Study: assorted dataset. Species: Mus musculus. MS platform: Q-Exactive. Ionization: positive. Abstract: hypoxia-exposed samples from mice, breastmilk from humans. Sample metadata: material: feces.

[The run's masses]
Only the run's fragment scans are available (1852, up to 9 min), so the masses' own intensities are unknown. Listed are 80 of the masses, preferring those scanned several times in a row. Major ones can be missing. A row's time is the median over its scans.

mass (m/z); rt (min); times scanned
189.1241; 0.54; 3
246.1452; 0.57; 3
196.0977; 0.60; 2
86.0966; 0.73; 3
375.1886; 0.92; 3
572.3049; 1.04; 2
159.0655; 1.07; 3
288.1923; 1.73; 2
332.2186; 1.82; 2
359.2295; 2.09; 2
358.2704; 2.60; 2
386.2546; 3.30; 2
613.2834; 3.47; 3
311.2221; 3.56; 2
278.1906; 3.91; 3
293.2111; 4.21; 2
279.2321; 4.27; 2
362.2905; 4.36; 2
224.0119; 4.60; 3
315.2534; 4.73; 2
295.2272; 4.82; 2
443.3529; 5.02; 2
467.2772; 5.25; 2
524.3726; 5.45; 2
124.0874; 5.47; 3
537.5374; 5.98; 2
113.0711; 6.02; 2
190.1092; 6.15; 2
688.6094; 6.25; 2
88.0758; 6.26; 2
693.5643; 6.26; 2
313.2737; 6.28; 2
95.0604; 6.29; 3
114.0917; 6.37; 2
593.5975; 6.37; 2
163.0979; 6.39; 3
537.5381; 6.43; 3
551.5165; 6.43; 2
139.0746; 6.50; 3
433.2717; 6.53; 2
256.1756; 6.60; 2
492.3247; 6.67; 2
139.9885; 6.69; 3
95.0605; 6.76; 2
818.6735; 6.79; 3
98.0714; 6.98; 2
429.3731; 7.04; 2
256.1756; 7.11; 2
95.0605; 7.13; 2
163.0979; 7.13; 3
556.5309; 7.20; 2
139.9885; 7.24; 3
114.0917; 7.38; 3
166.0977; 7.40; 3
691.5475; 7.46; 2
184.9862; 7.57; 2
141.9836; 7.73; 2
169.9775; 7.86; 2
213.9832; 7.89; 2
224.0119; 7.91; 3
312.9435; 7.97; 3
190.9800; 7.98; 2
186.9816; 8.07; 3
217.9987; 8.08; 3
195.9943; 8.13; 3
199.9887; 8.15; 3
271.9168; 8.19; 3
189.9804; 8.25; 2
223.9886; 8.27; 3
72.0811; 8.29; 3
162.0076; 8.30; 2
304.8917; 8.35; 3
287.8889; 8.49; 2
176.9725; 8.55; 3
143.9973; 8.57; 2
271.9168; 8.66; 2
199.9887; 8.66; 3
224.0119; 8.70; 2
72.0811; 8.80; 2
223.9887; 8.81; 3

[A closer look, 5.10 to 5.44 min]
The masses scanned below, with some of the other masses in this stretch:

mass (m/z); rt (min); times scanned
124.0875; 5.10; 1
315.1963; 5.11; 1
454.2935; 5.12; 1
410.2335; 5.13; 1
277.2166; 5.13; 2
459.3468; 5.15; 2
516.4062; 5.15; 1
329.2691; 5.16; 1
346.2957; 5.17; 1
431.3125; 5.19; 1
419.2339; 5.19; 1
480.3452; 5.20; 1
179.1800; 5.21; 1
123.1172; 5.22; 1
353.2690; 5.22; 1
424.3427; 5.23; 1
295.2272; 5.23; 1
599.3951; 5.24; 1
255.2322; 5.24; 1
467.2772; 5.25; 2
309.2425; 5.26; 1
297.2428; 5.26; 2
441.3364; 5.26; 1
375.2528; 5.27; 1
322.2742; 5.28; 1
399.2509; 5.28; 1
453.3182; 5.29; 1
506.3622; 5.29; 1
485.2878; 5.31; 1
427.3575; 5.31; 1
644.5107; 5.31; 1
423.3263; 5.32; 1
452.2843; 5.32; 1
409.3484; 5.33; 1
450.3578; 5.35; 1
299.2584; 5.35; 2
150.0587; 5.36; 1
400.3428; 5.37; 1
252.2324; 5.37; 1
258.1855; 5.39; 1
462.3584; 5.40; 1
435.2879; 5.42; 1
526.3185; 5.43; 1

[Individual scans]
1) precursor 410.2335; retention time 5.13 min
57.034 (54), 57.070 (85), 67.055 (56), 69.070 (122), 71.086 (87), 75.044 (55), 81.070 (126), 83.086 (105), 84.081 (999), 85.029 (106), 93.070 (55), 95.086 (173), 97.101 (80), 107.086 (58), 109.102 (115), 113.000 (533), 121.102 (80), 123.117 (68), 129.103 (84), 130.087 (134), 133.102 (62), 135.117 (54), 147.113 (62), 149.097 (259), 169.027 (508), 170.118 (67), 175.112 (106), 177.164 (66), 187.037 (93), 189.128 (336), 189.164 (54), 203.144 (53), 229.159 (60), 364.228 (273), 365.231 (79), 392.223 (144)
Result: Ion formula C25H32NO4+; adduct and structure open. This scan alone may not settle the call.
Assigned peaks: m/z 57.034 C3H5O+ | m/z 57.070 C4H9+ | m/z 67.055 C5H7+ | m/z 69.070 C5H9+ | m/z 71.086 C5H11+ | m/z 75.044 C3H7O2+ | m/z 81.070 C6H9+ | m/z 83.086 C6H11+ | m/z 84.081 C5H10N+ | m/z 85.029 C4H5O2+ | m/z 93.070 C7H9+ | m/z 95.086 C7H11+ | m/z 97.101 C7H13+ | m/z 107.086 C8H11+ | m/z 109.102 C8H13+ | m/z 121.102 C9H13+ | m/z 123.117 C9H15+ | m/z 130.087 C6H12NO2+ | m/z 133.102 C10H13+ | m/z 135.117 C10H15+ | m/z 149.097 C10H13O+ | m/z 170.118 C9H16NO2+ | m/z 175.112 C12H15O+ | m/z 177.164 C13H21+ | m/z 189.128 C13H17O+ | m/z 189.164 C14H21+ | m/z 203.144 C14H19O+ | m/z 229.159 C16H21O+ | m/z 364.228 C24H30NO2+ (CH2O2 lost) | m/z 392.223 C25H30NO3+ (H2O lost)

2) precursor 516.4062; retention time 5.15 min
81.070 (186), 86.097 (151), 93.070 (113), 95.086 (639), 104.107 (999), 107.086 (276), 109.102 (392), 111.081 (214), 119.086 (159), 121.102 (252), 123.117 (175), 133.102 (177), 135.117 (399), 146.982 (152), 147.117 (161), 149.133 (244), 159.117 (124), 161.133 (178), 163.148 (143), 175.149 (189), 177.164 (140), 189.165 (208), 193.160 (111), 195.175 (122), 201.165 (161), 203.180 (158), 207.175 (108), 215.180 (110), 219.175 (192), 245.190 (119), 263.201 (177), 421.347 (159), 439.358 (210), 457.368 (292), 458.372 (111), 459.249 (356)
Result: Ion formula C32H54NO4+; adduct and structure open. This ion alone may not settle the call.
Assigned peaks: m/z 81.070 C6H9+ | m/z 86.097 C5H12N+ | m/z 93.070 C7H9+ | m/z 95.086 C7H11+ | m/z 104.107 C5H14NO+ | m/z 107.086 C8H11+ | m/z 109.102 C8H13+ | m/z 111.081 C7H11O+ | m/z 119.086 C9H11+ | m/z 121.102 C9H13+ | m/z 123.117 C9H15+ | m/z 133.102 C10H13+ | m/z 135.117 C10H15+ | m/z 147.117 C11H15+ | m/z 149.133 C11H17+ | m/z 159.117 C12H15+ | m/z 161.133 C12H17+ | m/z 163.148 C12H19+ | m/z 175.149 C13H19+ | m/z 177.164 C13H21+ | m/z 189.165 C14H21+ | m/z 193.160 C13H21O+ | m/z 195.175 C13H23O+ | m/z 201.165 C15H21+ | m/z 203.180 C15H23+ | m/z 207.175 C14H23O+ | m/z 215.180 C16H23+ | m/z 219.175 C15H23O+ | m/z 245.190 C17H25O+ | m/z 263.201 C17H27O2+ | m/z 421.347 C30H45O+ | m/z 439.358 C30H47O2+ (C2H7NO2 lost) | m/z 457.368 C30H49O3+ (C2H5NO lost)

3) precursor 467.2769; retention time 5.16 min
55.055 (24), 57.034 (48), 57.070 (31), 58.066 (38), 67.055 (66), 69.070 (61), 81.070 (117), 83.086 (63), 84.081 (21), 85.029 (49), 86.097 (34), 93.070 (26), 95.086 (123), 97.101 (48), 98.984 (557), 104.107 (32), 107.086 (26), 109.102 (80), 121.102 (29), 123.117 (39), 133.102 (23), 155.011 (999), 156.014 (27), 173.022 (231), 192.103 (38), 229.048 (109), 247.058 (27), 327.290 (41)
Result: C22H44O8P+; most likely C22H43O8P as [M+H]+. No structure assigned. Likely class: Glycerophospholipids.
Assigned peaks: m/z 57.034 C3H5O+ | m/z 67.055 C5H7+ | m/z 69.070 C5H9+ | m/z 81.070 C6H9+ | m/z 83.086 C6H11+ | m/z 85.029 C4H5O2+ | m/z 95.086 C7H11+ | m/z 97.101 C7H13+ | m/z 98.984 H4O4P+ | m/z 109.102 C8H13+ | m/z 155.011 C3H8O5P+ | m/z 173.022 C3H10O6P+ | m/z 229.048 C6H14O7P+ | m/z 327.290 C20H39O3+

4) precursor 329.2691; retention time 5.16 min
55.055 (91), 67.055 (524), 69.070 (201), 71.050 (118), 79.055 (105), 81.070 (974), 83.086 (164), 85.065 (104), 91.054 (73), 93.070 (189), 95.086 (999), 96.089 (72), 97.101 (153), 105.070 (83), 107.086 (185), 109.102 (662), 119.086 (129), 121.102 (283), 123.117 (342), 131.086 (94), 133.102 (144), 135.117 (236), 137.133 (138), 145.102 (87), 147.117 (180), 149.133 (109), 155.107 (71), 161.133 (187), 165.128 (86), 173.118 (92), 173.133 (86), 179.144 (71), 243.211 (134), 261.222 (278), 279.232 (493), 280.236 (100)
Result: C19H37O4+; most likely C19H36O4 as [M+H]+. No structure assigned.
Assigned peaks: m/z 55.055 C4H7+ | m/z 67.055 C5H7+ | m/z 69.070 C5H9+ | m/z 71.050 C4H7O+ | m/z 79.055 C6H7+ | m/z 81.070 C6H9+ | m/z 83.086 C6H11+ | m/z 85.065 C5H9O+ | m/z 91.054 C7H7+ | m/z 93.070 C7H9+ | m/z 95.086 C7H11+ | m/z 97.101 C7H13+ | m/z 105.070 C8H9+ | m/z 107.086 C8H11+ | m/z 109.102 C8H13+ | m/z 119.086 C9H11+ | m/z 121.102 C9H13+ | m/z 123.117 C9H15+ | m/z 131.086 C10H11+ | m/z 133.102 C10H13+ | m/z 135.117 C10H15+ | m/z 137.133 C10H17+ | m/z 145.102 C11H13+ | m/z 147.117 C11H15+ | m/z 149.133 C11H17+ | m/z 155.107 C9H15O2+ | m/z 161.133 C12H17+ | m/z 165.128 C11H17O+ | m/z 173.118 C9H17O3+ | m/z 173.133 C13H17+ | m/z 179.144 C12H19O+ | m/z 243.211 C18H27+ | m/z 261.222 C18H29O+ | m/z 279.232 C18H31O2+

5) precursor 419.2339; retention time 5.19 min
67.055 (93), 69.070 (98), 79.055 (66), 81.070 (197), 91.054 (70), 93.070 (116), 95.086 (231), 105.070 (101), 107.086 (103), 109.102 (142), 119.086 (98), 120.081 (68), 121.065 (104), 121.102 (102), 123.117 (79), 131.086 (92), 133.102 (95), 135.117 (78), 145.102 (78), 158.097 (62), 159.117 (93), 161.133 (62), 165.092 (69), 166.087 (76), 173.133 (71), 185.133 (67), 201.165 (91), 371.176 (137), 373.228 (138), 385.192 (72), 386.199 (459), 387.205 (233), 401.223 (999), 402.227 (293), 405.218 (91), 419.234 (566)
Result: Tentative composition C26H31N2O3+.
Assigned peaks: m/z 67.055 C5H7+ | m/z 69.070 C5H9+ | m/z 79.055 C6H7+ | m/z 81.070 C6H9+ | m/z 91.054 C7H7+ | m/z 93.070 C7H9+ | m/z 95.086 C7H11+ | m/z 105.070 C8H9+ | m/z 107.086 C8H11+ | m/z 109.102 C8H13+ | m/z 119.086 C9H11+ | m/z 120.081 C8H10N+ | m/z 121.065 C8H9O+ | m/z 121.102 C9H13+ | m/z 123.117 C9H15+ | m/z 131.086 C10H11+ | m/z 133.102 C10H13+ | m/z 135.117 C10H15+ | m/z 145.102 C11H13+ | m/z 158.097 C11H12N+ | m/z 159.117 C12H15+ | m/z 161.133 C12H17+ | m/z 165.092 C10H13O2+ | m/z 166.087 C9H12NO2+ | m/z 173.133 C13H17+ | m/z 185.133 C14H17+ | m/z 201.165 C15H21+ | m/z 371.176 C24H23N2O2+ | m/z 373.228 C25H29N2O+ (CH2O2 lost) | m/z 385.192 C25H25N2O2+ | m/z 386.199 C25H26N2O2+• | m/z 401.223 C26H29N2O2+ (H2O lost) | m/z 405.218 C25H29N2O3+ (CH2 lost) | m/z 419.234 C26H31N2O3+ (precursor)

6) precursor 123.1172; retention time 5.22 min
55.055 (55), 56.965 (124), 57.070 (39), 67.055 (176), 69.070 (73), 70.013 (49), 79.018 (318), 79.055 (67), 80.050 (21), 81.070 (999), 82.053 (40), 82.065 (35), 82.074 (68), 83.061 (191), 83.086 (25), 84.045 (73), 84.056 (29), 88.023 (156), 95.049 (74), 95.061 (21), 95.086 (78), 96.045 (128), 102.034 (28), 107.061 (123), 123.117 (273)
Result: Ion formula C9H15+; adduct and structure open.
Assigned peaks: m/z 55.055 C4H7+ (C5H8 lost) | m/z 67.055 C5H7+ (C4H8 lost) | m/z 69.070 C5H9+ (C4H6 lost) | m/z 79.055 C6H7+ (C3H8 lost) | m/z 81.070 C6H9+ (C3H6 lost) | m/z 95.086 C7H11+ (C2H4 lost) | m/z 123.117 C9H15+ (precursor)

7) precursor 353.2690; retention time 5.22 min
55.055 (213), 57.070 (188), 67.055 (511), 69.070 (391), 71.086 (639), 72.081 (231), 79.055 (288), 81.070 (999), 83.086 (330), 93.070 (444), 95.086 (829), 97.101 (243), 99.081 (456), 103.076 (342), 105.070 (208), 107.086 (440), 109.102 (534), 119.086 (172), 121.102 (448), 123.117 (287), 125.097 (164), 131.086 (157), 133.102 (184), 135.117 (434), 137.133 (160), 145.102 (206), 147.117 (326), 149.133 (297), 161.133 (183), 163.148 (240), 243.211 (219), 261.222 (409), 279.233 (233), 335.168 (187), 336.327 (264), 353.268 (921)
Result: Ion formula C21H37O4+; adduct and structure open.
Assigned peaks: m/z 55.055 C4H7+ | m/z 57.070 C4H9+ | m/z 67.055 C5H7+ | m/z 69.070 C5H9+ | m/z 71.086 C5H11+ | m/z 79.055 C6H7+ | m/z 81.070 C6H9+ | m/z 83.086 C6H11+ | m/z 93.070 C7H9+ | m/z 95.086 C7H11+ | m/z 97.101 C7H13+ | m/z 99.081 C6H11O+ | m/z 103.076 C5H11O2+ | m/z 105.070 C8H9+ | m/z 107.086 C8H11+ | m/z 109.102 C8H13+ | m/z 119.086 C9H11+ | m/z 121.102 C9H13+ | m/z 123.117 C9H15+ | m/z 125.097 C8H13O+ | m/z 131.086 C10H11+ | m/z 133.102 C10H13+ | m/z 135.117 C10H15+ | m/z 137.133 C10H17+ | m/z 145.102 C11H13+ | m/z 147.117 C11H15+ | m/z 149.133 C11H17+ | m/z 161.133 C12H17+ | m/z 163.148 C12H19+ | m/z 243.211 C18H27+ | m/z 261.222 C18H29O+ (C3H8O3 lost) | m/z 279.233 C18H31O2+ (C3H6O2 lost) | m/z 353.268 C21H37O4+ (precursor)

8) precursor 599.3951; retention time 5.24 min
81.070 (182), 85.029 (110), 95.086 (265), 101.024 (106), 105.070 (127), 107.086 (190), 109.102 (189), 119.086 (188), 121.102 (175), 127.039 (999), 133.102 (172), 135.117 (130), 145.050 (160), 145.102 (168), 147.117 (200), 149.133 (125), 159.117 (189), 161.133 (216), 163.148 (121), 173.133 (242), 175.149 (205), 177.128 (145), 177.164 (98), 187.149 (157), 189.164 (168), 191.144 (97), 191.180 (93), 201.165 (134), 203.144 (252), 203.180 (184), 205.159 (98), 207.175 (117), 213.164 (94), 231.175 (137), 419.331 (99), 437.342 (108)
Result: C36H55O7+; most likely C36H54O7 as [M+H]+. No structure assigned.
Assigned peaks: m/z 81.070 C6H9+ | m/z 85.029 C4H5O2+ | m/z 95.086 C7H11+ | m/z 101.024 C4H5O3+ | m/z 105.070 C8H9+ | m/z 107.086 C8H11+ | m/z 109.102 C8H13+ | m/z 119.086 C9H11+ | m/z 121.102 C9H13+ | m/z 127.039 C6H7O3+ | m/z 133.102 C10H13+ | m/z 135.117 C10H15+ | m/z 145.050 C6H9O4+ | m/z 145.102 C11H13+ | m/z 147.117 C11H15+ | m/z 149.133 C11H17+ | m/z 159.117 C12H15+ | m/z 161.133 C12H17+ | m/z 163.148 C12H19+ | m/z 173.133 C13H17+ | m/z 175.149 C13H19+ | m/z 177.128 C12H17O+ | m/z 177.164 C13H21+ | m/z 187.149 C14H19+ | m/z 189.164 C14H21+ | m/z 191.144 C13H19O+ | m/z 191.180 C14H23+ | m/z 201.165 C15H21+ | m/z 203.144 C14H19O+ | m/z 203.180 C15H23+ | m/z 205.159 C14H21O+ | m/z 207.175 C14H23O+ | m/z 213.164 C16H21+ | m/z 231.175 C16H23O+ | m/z 419.331 C30H43O+ | m/z 437.342 C30H45O2+

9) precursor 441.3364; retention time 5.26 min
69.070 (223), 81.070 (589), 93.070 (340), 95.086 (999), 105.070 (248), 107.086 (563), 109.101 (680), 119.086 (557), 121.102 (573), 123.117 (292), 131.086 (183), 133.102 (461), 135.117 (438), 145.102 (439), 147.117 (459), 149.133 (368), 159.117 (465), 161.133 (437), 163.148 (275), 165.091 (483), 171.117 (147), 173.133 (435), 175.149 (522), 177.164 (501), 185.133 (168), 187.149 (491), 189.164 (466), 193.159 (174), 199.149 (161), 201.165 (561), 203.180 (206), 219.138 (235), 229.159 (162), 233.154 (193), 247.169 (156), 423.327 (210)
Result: Ion formula C29H45O3+; adduct and structure open.
Assigned peaks: m/z 69.070 C5H9+ | m/z 81.070 C6H9+ | m/z 93.070 C7H9+ | m/z 95.086 C7H11+ | m/z 105.070 C8H9+ | m/z 107.086 C8H11+ | m/z 109.101 C8H13+ | m/z 119.086 C9H11+ | m/z 121.102 C9H13+ | m/z 123.117 C9H15+ | m/z 131.086 C10H11+ | m/z 133.102 C10H13+ | m/z 135.117 C10H15+ | m/z 145.102 C11H13+ | m/z 147.117 C11H15+ | m/z 149.133 C11H17+ | m/z 159.117 C12H15+ | m/z 161.133 C12H17+ | m/z 163.148 C12H19+ | m/z 165.091 C10H13O2+ | m/z 171.117 C13H15+ | m/z 173.133 C13H17+ | m/z 175.149 C13H19+ | m/z 177.164 C13H21+ | m/z 185.133 C14H17+ | m/z 187.149 C14H19+ | m/z 189.164 C14H21+ | m/z 193.159 C13H21O+ | m/z 199.149 C15H19+ | m/z 201.165 C15H21+ | m/z 203.180 C15H23+ | m/z 219.138 C14H19O2+ | m/z 229.159 C16H21O+ | m/z 233.154 C15H21O2+ | m/z 247.169 C16H23O2+ | m/z 423.327 C29H43O2+ (H2O lost)

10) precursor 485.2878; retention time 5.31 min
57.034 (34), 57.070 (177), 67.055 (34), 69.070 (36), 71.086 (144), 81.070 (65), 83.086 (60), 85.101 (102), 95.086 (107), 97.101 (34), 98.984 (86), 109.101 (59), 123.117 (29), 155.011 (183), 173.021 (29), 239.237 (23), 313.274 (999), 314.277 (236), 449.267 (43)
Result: Tentative: LPG 16:0 (C22H45O9P, [M+H]+).
Assigned peaks: m/z 109.101 C8H13+ | m/z 155.011 C3H8O5P+ | m/z 173.021 C3H10O6P+ | m/z 239.237 C16H31O+ | m/z 313.274 C19H37O3+ | m/z 449.267 C22H42O7P+ (2 H2O lost)

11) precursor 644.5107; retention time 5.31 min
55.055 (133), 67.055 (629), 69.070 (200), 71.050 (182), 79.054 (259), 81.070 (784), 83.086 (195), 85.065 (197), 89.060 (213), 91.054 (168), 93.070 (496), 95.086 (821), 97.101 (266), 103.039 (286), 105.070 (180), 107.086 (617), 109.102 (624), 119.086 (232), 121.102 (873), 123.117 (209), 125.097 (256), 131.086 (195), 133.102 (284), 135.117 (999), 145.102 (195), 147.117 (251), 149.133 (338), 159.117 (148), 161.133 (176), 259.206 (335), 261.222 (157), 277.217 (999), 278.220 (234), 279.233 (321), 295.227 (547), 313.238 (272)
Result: C36H70NO8+; most likely C36H66O8 as [M+NH4]+. No structure assigned. Likely class: Fatty Acyls.
Assigned peaks: m/z 55.055 C4H7+ | m/z 67.055 C5H7+ | m/z 69.070 C5H9+ | m/z 71.050 C4H7O+ | m/z 79.054 C6H7+ | m/z 81.070 C6H9+ | m/z 83.086 C6H11+ | m/z 85.065 C5H9O+ | m/z 91.054 C7H7+ | m/z 93.070 C7H9+ | m/z 95.086 C7H11+ | m/z 97.101 C7H13+ | m/z 103.039 C4H7O3+ | m/z 105.070 C8H9+ | m/z 107.086 C8H11+ | m/z 109.102 C8H13+ | m/z 119.086 C9H11+ | m/z 121.102 C9H13+ | m/z 123.117 C9H15+ | m/z 125.097 C8H13O+ | m/z 131.086 C10H11+ | m/z 133.102 C10H13+ | m/z 135.117 C10H15+ | m/z 145.102 C11H13+ | m/z 147.117 C11H15+ | m/z 149.133 C11H17+ | m/z 159.117 C12H15+ | m/z 161.133 C12H17+ | m/z 259.206 C18H27O+ | m/z 261.222 C18H29O+ | m/z 277.217 C18H29O2+ | m/z 279.233 C18H31O2+ | m/z 295.227 C18H31O3+ | m/z 313.238 C18H33O4+

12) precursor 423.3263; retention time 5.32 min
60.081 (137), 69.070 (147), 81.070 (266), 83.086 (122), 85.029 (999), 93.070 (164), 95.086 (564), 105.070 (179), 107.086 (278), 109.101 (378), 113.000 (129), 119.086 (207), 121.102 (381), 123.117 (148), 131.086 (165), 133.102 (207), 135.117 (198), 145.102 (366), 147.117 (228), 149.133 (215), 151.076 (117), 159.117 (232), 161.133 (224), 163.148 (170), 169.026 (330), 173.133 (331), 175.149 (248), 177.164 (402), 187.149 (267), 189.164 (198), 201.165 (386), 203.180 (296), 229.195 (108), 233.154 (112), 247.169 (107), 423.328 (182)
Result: Ion formula C29H43O2+; adduct and structure open.
Assigned peaks: m/z 69.070 C5H9+ | m/z 81.070 C6H9+ | m/z 83.086 C6H11+ | m/z 85.029 C4H5O2+ | m/z 93.070 C7H9+ | m/z 95.086 C7H11+ | m/z 105.070 C8H9+ | m/z 107.086 C8H11+ | m/z 109.101 C8H13+ | m/z 119.086 C9H11+ | m/z 121.102 C9H13+ | m/z 123.117 C9H15+ | m/z 131.086 C10H11+ | m/z 133.102 C10H13+ | m/z 135.117 C10H15+ | m/z 145.102 C11H13+ | m/z 147.117 C11H15+ | m/z 149.133 C11H17+ | m/z 151.076 C9H11O2+ | m/z 159.117 C12H15+ | m/z 161.133 C12H17+ | m/z 163.148 C12H19+ | m/z 173.133 C13H17+ | m/z 175.149 C13H19+ | m/z 177.164 C13H21+ | m/z 187.149 C14H19+ | m/z 189.164 C14H21+ | m/z 201.165 C15H21+ | m/z 203.180 C15H23+ | m/z 229.195 C17H25+ | m/z 233.154 C15H21O2+ | m/z 247.169 C16H23O2+ | m/z 423.328 C29H43O2+ (precursor)

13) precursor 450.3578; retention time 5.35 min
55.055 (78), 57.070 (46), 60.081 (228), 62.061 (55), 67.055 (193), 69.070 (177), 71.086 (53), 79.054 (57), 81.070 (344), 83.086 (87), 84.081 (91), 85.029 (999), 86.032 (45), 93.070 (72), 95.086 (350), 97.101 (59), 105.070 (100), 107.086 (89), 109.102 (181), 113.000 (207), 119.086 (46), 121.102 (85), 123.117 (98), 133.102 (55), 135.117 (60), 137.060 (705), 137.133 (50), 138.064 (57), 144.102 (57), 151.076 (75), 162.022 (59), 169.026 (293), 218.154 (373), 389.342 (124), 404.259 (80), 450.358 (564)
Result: Ion formula C27H48NO4+; adduct and structure open.
Assigned peaks: m/z 55.055 C4H7+ | m/z 57.070 C4H9+ | m/z 60.081 C3H10N+ | m/z 62.061 C2H8NO+ | m/z 67.055 C5H7+ | m/z 69.070 C5H9+ | m/z 71.086 C5H11+ | m/z 79.054 C6H7+ | m/z 81.070 C6H9+ | m/z 83.086 C6H11+ | m/z 84.081 C5H10N+ | m/z 85.029 C4H5O2+ | m/z 93.070 C7H9+ | m/z 95.086 C7H11+ | m/z 97.101 C7H13+ | m/z 105.070 C8H9+ | m/z 107.086 C8H11+ | m/z 109.102 C8H13+ | m/z 119.086 C9H11+ | m/z 121.102 C9H13+ | m/z 123.117 C9H15+ | m/z 133.102 C10H13+ | m/z 135.117 C10H15+ | m/z 137.060 C8H9O2+ | m/z 137.133 C10H17+ | m/z 144.102 C7H14NO2+ | m/z 151.076 C9H11O2+ | m/z 218.154 C14H20NO+ | m/z 389.342 C26H45O2+ (CH3NO2 lost) | m/z 450.358 C27H48NO4+ (precursor)

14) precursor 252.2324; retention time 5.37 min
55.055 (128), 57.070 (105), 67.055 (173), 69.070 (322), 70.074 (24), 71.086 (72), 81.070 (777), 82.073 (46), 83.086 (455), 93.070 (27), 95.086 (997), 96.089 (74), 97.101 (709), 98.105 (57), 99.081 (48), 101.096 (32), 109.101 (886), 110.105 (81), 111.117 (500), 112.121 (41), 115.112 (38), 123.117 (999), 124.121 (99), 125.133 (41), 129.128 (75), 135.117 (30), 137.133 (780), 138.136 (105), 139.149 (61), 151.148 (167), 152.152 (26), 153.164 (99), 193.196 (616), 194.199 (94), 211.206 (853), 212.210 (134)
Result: Ion formula C16H30NO+; adduct and structure open.
Assigned peaks: m/z 55.055 C4H7+ | m/z 57.070 C4H9+ | m/z 67.055 C5H7+ | m/z 69.070 C5H9+ | m/z 71.086 C5H11+ | m/z 81.070 C6H9+ | m/z 83.086 C6H11+ | m/z 95.086 C7H11+ | m/z 97.101 C7H13+ | m/z 99.081 C6H11O+ | m/z 109.101 C8H13+ | m/z 111.117 C8H15+ | m/z 123.117 C9H15+ | m/z 125.133 C9H17+ | m/z 129.128 C8H17O+ | m/z 137.133 C10H17+ | m/z 139.149 C10H19+ | m/z 151.148 C11H19+ | m/z 153.164 C11H21+ (C5H9NO lost) | m/z 193.196 C14H25+ (C2H5NO lost) | m/z 211.206 C14H27O+ (C2H3N lost)

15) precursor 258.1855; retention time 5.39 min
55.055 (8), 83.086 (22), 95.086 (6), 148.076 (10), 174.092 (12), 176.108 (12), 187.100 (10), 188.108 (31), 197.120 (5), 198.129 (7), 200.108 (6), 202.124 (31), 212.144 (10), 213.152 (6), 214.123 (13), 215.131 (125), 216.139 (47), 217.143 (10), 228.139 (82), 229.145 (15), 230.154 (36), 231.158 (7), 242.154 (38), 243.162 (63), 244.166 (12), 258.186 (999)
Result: Ion formula C17H24NO+; adduct and structure open.
Assigned peaks: m/z 55.055 C4H7+ | m/z 83.086 C6H11+ | m/z 95.086 C7H11+ | m/z 148.076 C9H10NO+ | m/z 174.092 C11H12NO+ (C6H12 lost) | m/z 176.108 C11H14NO+ (C6H10 lost) | m/z 188.108 C12H14NO+ (C5H10 lost) | m/z 198.129 C14H16N+ (C3H8O lost) | m/z 200.108 C13H14NO+ (C4H10 lost) | m/z 202.124 C13H16NO+ (C4H8 lost) | m/z 212.144 C15H18N+ (C2H6O lost) | m/z 214.123 C14H16NO+ (C3H8 lost) | m/z 215.131 C14H17NO+• | m/z 216.139 C14H18NO+ (C3H6 lost) | m/z 228.139 C15H18NO+ (C2H6 lost) | m/z 230.154 C15H20NO+ (C2H4 lost) | m/z 242.154 C16H20NO+ (CH4 lost) | m/z 243.162 C16H21NO+• | m/z 258.186 C17H24NO+ (precursor)

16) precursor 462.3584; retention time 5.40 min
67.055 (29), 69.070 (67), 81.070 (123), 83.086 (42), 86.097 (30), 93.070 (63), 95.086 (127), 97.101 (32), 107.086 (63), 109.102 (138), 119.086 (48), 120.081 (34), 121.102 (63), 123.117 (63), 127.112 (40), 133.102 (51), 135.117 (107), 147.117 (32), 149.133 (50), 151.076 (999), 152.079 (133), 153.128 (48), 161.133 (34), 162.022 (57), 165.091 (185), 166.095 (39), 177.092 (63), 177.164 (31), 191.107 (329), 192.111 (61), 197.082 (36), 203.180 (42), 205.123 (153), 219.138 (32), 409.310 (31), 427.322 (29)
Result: C28H48NO4+; most likely C28H44O4 as [M+NH4]+. No structure assigned. Likely class: Prenol lipids.
Assigned peaks: m/z 69.070 C5H9+ | m/z 81.070 C6H9+ | m/z 83.086 C6H11+ | m/z 93.070 C7H9+ | m/z 95.086 C7H11+ | m/z 107.086 C8H11+ | m/z 109.102 C8H13+ | m/z 119.086 C9H11+ | m/z 121.102 C9H13+ | m/z 123.117 C9H15+ | m/z 133.102 C10H13+ | m/z 135.117 C10H15+ | m/z 149.133 C11H17+ | m/z 151.076 C9H11O2+ | m/z 153.128 C10H17O+ | m/z 165.091 C10H13O2+ | m/z 177.092 C11H13O2+ | m/z 191.107 C12H15O2+ | m/z 203.180 C15H23+ | m/z 205.123 C13H17O2+

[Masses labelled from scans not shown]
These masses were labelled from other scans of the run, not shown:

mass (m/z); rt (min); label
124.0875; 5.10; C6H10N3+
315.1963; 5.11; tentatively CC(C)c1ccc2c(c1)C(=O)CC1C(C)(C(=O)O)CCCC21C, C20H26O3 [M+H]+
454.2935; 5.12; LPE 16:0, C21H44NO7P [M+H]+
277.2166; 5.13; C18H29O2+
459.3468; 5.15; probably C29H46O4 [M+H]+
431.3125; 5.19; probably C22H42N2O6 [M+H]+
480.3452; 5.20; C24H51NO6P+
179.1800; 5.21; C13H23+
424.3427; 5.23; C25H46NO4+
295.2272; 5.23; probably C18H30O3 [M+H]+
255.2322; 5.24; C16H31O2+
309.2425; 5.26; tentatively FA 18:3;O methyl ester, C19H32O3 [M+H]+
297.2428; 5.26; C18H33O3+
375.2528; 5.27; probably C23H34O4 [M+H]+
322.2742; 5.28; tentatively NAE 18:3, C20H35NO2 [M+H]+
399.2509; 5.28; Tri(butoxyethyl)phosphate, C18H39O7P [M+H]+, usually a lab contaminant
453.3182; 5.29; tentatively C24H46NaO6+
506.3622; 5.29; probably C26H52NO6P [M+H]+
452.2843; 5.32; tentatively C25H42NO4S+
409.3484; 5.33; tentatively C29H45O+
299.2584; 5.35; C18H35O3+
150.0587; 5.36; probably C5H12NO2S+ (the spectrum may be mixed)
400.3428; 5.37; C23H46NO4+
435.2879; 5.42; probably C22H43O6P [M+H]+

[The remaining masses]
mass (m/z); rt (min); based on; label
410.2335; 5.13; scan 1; probably C25H32NO4+
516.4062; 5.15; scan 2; probably C32H54NO4+
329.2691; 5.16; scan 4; probably C19H36O4 [M+H]+
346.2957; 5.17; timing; probably [M+NH4]+ of the molecule that gives 329.2691 (C19H36O4)
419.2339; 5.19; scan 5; tentatively C26H31N2O3+
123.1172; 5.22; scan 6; C9H15+
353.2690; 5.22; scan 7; C21H37O4+
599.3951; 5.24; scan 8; probably C36H54O7 [M+H]+
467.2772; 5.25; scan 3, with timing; probably [M+H-H2O]+ of the molecule that gives 485.2878 (tentatively LPG 16:0 or an isomer)
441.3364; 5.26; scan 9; C29H45O3+
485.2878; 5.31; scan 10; tentatively LPG 16:0 or an isomer, C22H45O9P [M+H]+
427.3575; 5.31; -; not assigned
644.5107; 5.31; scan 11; probably C36H66O8 [M+NH4]+
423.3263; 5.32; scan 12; C29H43O2+
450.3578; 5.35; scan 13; C27H48NO4+
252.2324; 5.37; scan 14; C16H30NO+
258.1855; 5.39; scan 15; C17H24NO+
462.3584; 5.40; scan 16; probably C28H44O4 [M+NH4]+
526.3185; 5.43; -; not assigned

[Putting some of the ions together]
- At 5.16 min, 2 masses probably come from one molecule, C19H36O4: 329.2691 [M+H]+ and 346.2957 [M+NH4]+.
- At 5.31 min, 2 masses probably come from one molecule, tentatively LPG 16:0 or an isomer (C22H45O9P): 485.2878 [M+H]+ and 467.2772 [M+H-H2O]+.